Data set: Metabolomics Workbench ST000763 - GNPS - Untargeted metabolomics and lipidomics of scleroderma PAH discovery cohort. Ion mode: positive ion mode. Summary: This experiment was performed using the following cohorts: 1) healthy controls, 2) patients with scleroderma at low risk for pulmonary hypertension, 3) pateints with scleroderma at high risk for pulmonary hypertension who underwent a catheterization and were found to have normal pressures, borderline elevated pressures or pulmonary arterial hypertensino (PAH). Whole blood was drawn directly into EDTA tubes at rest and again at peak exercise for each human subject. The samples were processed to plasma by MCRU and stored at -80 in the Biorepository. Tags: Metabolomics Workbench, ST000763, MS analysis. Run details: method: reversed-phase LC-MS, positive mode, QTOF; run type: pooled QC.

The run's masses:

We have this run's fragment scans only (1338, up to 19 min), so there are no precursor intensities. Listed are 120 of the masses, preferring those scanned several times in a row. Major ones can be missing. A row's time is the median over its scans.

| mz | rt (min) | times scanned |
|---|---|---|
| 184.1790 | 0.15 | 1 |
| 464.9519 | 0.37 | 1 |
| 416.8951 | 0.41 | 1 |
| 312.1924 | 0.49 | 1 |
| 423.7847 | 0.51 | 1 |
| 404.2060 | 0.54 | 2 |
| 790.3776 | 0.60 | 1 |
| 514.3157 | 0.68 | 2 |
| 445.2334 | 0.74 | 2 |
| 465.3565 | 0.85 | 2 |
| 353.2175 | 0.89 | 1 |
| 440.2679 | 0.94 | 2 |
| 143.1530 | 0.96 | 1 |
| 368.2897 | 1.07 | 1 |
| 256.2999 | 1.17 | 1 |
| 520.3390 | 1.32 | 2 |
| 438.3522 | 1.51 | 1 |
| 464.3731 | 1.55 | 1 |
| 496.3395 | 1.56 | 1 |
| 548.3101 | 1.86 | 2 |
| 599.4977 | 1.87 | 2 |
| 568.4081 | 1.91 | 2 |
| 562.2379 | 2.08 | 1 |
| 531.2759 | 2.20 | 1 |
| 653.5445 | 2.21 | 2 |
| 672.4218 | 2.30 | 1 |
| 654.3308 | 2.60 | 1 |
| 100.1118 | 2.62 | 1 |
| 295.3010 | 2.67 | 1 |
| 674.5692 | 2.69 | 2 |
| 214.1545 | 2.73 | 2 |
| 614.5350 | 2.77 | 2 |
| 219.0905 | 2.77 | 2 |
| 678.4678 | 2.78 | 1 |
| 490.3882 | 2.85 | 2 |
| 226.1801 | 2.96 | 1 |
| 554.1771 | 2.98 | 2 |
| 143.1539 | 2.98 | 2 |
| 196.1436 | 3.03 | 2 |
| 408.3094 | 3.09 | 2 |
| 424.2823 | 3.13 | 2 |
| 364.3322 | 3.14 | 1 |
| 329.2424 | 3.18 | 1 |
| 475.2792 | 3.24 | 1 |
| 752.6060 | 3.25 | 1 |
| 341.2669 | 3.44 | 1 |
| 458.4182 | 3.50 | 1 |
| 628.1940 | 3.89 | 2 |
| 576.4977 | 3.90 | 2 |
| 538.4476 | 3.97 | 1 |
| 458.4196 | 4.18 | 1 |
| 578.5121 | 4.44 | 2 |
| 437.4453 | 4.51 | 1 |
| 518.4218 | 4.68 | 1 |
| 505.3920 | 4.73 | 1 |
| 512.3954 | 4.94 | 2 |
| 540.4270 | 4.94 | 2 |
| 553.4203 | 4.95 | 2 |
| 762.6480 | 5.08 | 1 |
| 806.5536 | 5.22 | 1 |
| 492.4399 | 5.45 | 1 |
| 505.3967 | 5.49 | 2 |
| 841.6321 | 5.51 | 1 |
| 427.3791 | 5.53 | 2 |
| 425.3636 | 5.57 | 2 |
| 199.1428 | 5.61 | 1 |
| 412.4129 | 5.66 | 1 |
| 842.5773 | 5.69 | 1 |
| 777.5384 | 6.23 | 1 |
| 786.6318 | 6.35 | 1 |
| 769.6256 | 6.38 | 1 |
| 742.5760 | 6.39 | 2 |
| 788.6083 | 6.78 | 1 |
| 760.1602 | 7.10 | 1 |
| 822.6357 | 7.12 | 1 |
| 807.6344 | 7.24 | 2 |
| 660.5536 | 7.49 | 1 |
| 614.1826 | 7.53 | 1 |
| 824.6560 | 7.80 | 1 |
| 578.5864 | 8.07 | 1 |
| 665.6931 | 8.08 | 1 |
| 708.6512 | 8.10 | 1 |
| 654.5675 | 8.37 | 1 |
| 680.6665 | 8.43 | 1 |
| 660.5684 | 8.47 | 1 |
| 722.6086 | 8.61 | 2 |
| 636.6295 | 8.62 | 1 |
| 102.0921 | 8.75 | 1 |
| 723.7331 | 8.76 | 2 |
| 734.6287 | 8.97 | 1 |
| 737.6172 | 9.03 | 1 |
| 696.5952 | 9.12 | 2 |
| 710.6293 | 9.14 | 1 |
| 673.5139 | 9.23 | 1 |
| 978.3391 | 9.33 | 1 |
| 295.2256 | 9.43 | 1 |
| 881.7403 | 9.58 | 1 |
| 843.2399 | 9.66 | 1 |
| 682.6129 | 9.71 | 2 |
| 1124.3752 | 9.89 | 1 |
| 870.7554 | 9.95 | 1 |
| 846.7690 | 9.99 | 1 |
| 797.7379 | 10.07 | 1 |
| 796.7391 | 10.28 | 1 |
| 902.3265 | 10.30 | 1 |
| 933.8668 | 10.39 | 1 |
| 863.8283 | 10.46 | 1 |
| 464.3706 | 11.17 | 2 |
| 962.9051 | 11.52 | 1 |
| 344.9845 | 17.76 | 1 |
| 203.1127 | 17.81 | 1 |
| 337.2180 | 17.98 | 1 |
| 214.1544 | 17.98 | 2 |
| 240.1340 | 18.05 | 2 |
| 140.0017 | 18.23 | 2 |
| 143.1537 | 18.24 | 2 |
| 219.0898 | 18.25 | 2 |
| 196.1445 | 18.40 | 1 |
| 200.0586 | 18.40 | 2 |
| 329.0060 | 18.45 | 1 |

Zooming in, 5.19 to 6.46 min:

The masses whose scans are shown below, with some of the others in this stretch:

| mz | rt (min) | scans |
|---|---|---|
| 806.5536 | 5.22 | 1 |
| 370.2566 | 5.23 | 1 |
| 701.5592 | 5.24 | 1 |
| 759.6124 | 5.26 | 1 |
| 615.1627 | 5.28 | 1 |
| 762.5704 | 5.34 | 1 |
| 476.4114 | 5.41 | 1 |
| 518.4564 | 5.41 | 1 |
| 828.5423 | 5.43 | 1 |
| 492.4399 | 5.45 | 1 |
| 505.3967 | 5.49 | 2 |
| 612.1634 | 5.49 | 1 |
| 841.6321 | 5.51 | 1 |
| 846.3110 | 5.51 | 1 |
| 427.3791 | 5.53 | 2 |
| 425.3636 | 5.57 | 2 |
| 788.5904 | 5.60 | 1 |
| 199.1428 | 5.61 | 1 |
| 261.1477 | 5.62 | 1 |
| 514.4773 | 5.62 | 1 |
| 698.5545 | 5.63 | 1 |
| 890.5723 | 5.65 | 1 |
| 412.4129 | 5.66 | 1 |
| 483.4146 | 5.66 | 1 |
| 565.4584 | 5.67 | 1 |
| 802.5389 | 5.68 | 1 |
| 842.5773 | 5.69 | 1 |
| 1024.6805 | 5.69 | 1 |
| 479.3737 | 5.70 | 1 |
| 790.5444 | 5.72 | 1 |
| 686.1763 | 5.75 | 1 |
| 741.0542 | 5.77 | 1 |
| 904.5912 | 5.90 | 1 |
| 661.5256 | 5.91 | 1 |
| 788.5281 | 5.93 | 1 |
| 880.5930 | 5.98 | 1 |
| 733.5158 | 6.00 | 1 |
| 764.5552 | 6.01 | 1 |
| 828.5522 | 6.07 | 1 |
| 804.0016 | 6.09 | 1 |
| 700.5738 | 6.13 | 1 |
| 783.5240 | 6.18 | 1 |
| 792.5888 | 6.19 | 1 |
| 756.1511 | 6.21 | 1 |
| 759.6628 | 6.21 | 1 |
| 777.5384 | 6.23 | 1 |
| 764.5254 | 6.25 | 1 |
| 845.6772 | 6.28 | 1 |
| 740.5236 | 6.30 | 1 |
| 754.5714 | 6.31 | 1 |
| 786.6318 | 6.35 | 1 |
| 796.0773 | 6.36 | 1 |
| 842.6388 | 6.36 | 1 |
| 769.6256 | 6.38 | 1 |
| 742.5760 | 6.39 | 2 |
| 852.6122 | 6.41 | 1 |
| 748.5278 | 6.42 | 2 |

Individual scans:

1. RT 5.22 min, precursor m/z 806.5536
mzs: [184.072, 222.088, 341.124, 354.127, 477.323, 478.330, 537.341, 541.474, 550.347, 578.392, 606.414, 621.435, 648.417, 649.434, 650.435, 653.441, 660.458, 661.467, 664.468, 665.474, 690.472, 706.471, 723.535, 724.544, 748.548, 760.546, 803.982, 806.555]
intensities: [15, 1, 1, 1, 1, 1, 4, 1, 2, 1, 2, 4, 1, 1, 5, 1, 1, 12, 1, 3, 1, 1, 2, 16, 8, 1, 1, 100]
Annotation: Ion formula probably C42H81NO11P+.
Assigned peaks: 341.124 C16H21O8+ | 541.474 C33H66O3P+ | 606.414 C31H61NO8P+ | 653.441 C33H66O10P+ | 665.474 C35H70O9P+ | 690.472 C36H69NO9P+ | 748.548 C40H79NO9P+ (loss of C2H2O2) | 760.546 C41H79NO9P+ (loss of CH2O2) | 806.555 C42H81NO11P+ (precursor)

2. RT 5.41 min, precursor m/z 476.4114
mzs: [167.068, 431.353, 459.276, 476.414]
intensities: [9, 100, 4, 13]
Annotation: Ranked ion formulas (unconfirmed): C30H54NO3+, score 0.58. The first would be C30H53NO3 as [M+H]+. Mass differences fit C2H7N to 431.353.

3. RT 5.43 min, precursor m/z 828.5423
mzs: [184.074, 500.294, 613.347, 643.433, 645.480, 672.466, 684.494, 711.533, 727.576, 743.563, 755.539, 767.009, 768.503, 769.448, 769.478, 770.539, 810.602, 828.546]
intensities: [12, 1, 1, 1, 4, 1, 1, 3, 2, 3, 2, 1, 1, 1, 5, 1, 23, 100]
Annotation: Ion formula probably C46H78NNaO8P+. The selected precursor is its M+2 isotope peak.

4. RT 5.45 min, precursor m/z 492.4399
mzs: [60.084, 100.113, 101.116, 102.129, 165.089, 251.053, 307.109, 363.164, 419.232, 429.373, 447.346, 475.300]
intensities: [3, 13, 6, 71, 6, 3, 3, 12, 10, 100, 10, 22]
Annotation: Ion formula probably C31H58NO3+.
Assigned peaks: 429.373 C29H49O2+

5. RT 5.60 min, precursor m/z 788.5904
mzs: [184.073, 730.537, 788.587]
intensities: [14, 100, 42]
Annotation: Ion formula probably C42H83N3O8P+.
Ranked candidates for C42H82N3O8P [M+H]+: 0.14 CCCCCCCCCCCCCCCC(=O)OCC(COP(=O)([O-])OCC[N+](C)(C)C)OC(=O)CCCCCCCCCCCCC1(CCCC)N=N1 | 0.05 CCCCCCCCCCCCCCCCCC(=O)OCC(COP(=O)([O-])OCC[N+](C)(C)C)OC(=O)CCCCCCCCCCC1(CCCC)N=N1 | 0.03 CCCCCCCCCCCCCCCCCC(=O)OCC(COP(=O)([O-])OCC[N+](C)(C)C)OC(=O)CCCCC1(CCCCCCCCCC)N=N1 | 0.78 not listed
Assigned peaks: 730.537 C40H77NO8P+ (loss of C2H6N2) | 788.587 C42H83N3O8P+ (precursor)

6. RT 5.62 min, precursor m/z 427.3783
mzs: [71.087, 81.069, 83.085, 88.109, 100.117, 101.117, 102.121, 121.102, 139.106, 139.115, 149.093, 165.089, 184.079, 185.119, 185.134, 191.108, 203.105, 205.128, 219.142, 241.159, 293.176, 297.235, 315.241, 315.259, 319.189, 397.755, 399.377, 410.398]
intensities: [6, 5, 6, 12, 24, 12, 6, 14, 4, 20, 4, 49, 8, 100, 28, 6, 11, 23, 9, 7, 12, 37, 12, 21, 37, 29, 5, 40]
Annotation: Composition C26H51O4+; not identified further. A better scan would help confirm this.

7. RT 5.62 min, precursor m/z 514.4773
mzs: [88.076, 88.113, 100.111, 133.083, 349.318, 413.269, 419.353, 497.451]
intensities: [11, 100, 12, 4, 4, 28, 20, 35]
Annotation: Mass differences fit NH3 to 497.451. Small ions: 100.111 C6H14N+, 88.113 C5H14N+, 88.076 C4H10NO+.

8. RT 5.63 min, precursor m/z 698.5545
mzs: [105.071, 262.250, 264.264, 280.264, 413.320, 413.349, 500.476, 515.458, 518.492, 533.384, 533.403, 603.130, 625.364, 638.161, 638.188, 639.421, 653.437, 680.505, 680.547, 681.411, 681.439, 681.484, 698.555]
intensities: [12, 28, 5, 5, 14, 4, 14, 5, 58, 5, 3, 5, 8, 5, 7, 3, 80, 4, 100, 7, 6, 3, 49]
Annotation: C40H76NO8+; most likely C40H75NO8 as [M+H]+. No structure assigned.
Assigned peaks: 280.264 C18H34NO+ | 518.492 C34H64NO2+ | 680.547 C40H74NO7+ (loss of H2O) | 698.555 C40H76NO8+ (precursor)

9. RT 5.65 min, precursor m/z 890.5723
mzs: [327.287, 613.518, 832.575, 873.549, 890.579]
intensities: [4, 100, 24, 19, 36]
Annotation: Composition C46H85NO13P+; not identified further. Class: Glycerophospholipids.
Assigned peaks: 613.518 C40H69O4+ | 873.549 C46H82O13P+ (loss of NH3) | 890.579 C46H85NO13P+ (precursor)

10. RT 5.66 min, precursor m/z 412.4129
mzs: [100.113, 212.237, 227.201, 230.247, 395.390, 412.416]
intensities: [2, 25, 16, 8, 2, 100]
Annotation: C26H54NO2+; most likely C26H53NO2 as [M+H]+. No structure assigned. Class: Fatty Acyls.
Ranked candidates for C26H53NO2 [M+H]+: 0.14 CCCCCCCCCCCCNCCOC(=O)CCCCCCCCCCC (in silico) | 0.86 not listed
Assigned peaks: 100.113 C6H14N+ | 212.237 C14H30N+ | 227.201 C14H27O2+ | 230.247 C14H32NO+ | 395.390 C26H51O2+ (loss of NH3) | 412.416 C26H54NO2+ (precursor)

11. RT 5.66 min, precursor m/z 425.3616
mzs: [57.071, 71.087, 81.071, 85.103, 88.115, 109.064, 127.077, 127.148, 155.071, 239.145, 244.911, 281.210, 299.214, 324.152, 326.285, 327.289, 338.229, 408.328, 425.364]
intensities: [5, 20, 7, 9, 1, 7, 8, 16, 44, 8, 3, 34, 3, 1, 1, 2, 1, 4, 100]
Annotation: Small ions: 127.148 C9H19+, 81.071 C6H9+.

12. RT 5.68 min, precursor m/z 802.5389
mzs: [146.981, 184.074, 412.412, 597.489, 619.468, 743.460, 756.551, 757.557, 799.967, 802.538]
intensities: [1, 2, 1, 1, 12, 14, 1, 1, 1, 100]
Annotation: Probably PC 36:5, C44H78NO8P, as [M+Na]+.
Assigned peaks: 146.981 C2H5NaO4P+ | 743.460 C41H69NaO8P+ (loss of C3H9N) | 802.538 C44H78NNaO8P+ (precursor)

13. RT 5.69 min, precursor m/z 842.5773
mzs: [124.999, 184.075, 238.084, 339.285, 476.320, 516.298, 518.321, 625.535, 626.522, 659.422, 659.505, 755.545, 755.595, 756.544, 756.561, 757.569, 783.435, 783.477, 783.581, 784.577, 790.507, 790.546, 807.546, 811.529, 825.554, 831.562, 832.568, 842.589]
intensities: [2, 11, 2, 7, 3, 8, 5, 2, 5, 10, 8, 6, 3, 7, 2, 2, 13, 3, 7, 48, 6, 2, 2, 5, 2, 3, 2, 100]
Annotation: Ion formula probably C50H76N5O6+. This ion alone may not settle the call.
Assigned peaks: 124.999 C4HN2O3+ | 184.075 C12H10NO+ | 516.298 C30H38N5O3+ | 518.321 C28H44N3O6+ | 625.535 C45H69O+ | 626.522 C34H68N5O5+ | 659.422 C41H57NO6+• | 755.545 C47H71N4O4+ (loss of C3H5NO2) | 756.544 C46H70N5O4+ (loss of C4H6O2) | 783.581 C49H75N4O4+ (loss of CHNO2) | 784.577 C48H74N5O4+ (loss of C2H2O2) | 825.554 C50H73N4O6+ (loss of NH3) | 842.589 C50H76N5O6+ (precursor)

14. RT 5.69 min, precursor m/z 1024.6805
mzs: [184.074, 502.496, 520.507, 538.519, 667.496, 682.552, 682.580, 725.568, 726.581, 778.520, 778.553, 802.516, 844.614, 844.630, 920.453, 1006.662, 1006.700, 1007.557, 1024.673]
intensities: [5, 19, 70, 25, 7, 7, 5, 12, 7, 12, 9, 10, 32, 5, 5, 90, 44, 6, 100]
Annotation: C52H98NO18+; most likely C52H97NO18 as [M+H]+. No structure assigned. Class: Sphingolipids.
Ranked candidates for C52H97NO18 [M+H]+: 0.26 CCCCCCCCCCCCCC=CC(O)C(COC1OC(CO)C(OC2OC(CO)C(OC3OC(CO)C(O)C(O)C3O)C(O)C2O)C(O)C1O)NC(=O)CCCCCCCCCCCCCCC | 0.06 CCCCCCCCCCCCCC=CC(O)C(COC1OC(COC2OC(COC3OC(CO)C(O)C(O)C3O)C(O)C(O)C2O)C(O)C(O)C1O)NC(=O)CCCCCCCCCCCCCCC | 0.03 Gb3Cer d18:0/16:1, CCCCCCCCCC=CCCCCC(=O)NC(COC1OC(CO)C(OC2OC(CO)C(OC3OC(CO)C(O)C(O)C3O)C(O)C2O)C(O)C1O)C(O)CCCCCCCCCCCCCCC | 0.03 iGb3Cer d18:1/16:0, CCCCCCCCCCCCCC=CC(O)C(COC1OC(CO)C(OC2OC(CO)C(O)C(OC3OC(CO)C(O)C(O)C3O)C2O)C(O)C1O)NC(=O)CCCCCCCCCCCCCCC | 0.62 not listed
Assigned peaks: 502.496 C34H64NO+ | 667.496 C35H71O11+ | 778.520 C36H76NO16+ | 802.516 C38H76NO16+ | 844.614 C46H86NO12+ | 844.630 C50H86NO9+ | 1006.662 C52H96NO17+ (loss of H2O) | 1024.673 C52H98NO18+ (precursor)

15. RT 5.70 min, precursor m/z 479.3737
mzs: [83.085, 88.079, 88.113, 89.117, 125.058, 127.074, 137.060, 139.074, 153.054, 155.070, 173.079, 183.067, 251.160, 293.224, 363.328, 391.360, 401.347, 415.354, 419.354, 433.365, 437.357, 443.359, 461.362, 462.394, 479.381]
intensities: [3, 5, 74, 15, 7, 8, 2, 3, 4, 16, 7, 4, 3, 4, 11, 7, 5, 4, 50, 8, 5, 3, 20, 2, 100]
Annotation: Mass differences fit H2O to 461.362, C2H4O2 to 419.354. Small ions: 88.113 C5H14N+.

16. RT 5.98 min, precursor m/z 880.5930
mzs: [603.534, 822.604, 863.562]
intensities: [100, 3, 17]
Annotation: PI 36:2, C45H83O13P, [M+NH4]+; phosphatidylinositol by its class-specific fragments.
Assigned peaks: 603.534 C39H71O4+ | 863.562 C45H84O13P+ (loss of NH3)

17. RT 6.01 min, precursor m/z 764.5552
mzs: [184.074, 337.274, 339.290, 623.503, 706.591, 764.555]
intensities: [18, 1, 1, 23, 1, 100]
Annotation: [M+H]+ of PC O-36:6, C44H78NO7P (rule-based lipid annotation).
Assigned peaks: 184.074 C5H15NO4P+ | 339.290 C21H39O3+ | 764.555 C44H79NO7P+ (precursor)

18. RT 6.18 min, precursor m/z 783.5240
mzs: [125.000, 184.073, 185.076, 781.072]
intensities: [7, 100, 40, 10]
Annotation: Probably PC 34:6;O, C42H72NO9P, as [M+NH4]+.
Assigned peaks: 125.000 C2H6O4P+ | 184.073 C5H15NO4P+

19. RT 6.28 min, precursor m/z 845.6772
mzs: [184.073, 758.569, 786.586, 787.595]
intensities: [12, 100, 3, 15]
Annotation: Ion formula probably C47H94N2O8P+.
Assigned peaks: 184.073 C5H15NO4P+ | 758.569 C42H81NO8P+ (loss of C5H13N) | 787.595 C43H84N2O8P+ (loss of C4H10)

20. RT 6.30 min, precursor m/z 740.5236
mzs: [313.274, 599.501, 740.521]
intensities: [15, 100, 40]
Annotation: phosphatidylethanolamine; PE 36:4; C41H74NO8P; [M+H]+.
Assigned peaks: 313.274 C19H37O3+ | 599.501 C39H67O4+ | 740.521 C41H75NO8P+ (precursor)

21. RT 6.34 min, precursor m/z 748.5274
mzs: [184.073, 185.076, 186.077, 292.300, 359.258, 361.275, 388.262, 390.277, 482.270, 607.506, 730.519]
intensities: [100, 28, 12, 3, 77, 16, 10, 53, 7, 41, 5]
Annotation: Composition C43H75NO7P+; not identified further. Class: Glycerophospholipids.
Assigned peaks: 184.073 C5H15NO4P+ | 359.258 C23H35O3+ | 361.275 C23H37O3+ | 390.277 C20H41NO4P+ | 482.270 C25H41NO6P+ | 730.519 C43H73NO6P+ (loss of H2O)

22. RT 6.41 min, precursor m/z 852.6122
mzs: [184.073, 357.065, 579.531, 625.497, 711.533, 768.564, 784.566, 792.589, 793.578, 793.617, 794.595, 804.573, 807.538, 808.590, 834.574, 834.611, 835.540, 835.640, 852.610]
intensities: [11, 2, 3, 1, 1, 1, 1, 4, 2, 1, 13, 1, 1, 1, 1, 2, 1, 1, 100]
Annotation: Ion formula probably C48H87NO9P+.

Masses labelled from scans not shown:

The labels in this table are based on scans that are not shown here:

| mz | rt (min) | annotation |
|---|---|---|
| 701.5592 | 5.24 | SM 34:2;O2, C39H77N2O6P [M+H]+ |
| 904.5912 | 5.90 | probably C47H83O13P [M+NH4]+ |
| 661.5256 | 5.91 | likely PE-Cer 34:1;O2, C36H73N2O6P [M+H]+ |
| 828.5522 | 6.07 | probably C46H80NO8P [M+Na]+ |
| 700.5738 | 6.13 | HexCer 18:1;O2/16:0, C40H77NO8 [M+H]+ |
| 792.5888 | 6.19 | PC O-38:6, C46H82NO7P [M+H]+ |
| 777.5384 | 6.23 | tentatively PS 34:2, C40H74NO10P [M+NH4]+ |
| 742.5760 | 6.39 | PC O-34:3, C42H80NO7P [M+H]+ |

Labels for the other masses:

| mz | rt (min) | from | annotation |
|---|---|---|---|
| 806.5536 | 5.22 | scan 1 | tentatively C42H81NO11P+ |
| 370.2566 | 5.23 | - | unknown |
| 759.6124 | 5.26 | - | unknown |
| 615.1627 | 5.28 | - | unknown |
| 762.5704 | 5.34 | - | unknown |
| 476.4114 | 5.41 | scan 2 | unknown |
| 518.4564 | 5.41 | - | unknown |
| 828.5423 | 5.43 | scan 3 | perhaps an isotope peak of C46H78NNaO8P+ |
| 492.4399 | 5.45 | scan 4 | tentatively C31H58NO3+ |
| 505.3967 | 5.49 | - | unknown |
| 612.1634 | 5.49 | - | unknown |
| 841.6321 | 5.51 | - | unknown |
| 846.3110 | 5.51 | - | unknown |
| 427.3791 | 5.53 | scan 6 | probably C26H51O4+ |
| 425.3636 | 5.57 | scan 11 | unknown |
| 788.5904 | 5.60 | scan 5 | tentatively C42H83N3O8P+ |
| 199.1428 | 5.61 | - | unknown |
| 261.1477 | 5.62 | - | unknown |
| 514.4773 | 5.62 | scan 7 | unknown |
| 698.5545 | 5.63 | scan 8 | probably C40H75NO8 [M+H]+ |
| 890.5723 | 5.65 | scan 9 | C46H85NO13P+ |
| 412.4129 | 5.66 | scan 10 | probably C26H53NO2 [M+H]+ |
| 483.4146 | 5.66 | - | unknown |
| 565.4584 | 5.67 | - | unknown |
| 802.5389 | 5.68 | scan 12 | likely PC 36:5, C44H78NO8P [M+Na]+ |
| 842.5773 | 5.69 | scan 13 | tentatively C50H76N5O6+ |
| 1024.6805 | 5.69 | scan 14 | probably C52H97NO18 [M+H]+ |
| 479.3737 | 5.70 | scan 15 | unknown |
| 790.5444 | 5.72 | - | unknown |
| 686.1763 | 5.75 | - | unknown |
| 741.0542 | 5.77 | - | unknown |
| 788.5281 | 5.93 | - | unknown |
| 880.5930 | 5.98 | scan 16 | PI 36:2, C45H83O13P [M+NH4]+ |
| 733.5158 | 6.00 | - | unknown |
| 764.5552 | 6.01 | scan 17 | PC O-36:6, C44H78NO7P [M+H]+ |
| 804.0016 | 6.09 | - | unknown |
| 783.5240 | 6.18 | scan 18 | likely PC 34:6;O, C42H72NO9P [M+NH4]+ |
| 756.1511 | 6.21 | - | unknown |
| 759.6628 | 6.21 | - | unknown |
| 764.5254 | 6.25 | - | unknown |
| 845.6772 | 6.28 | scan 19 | tentatively C47H94N2O8P+ |
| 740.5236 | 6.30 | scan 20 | PE 36:4, C41H74NO8P [M+H]+ |
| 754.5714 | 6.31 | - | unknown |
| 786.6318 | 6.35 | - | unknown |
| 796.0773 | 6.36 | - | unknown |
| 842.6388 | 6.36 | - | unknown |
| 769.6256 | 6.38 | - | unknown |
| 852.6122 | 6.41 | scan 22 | tentatively C48H87NO9P+ |
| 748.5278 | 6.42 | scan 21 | C43H75NO7P+ |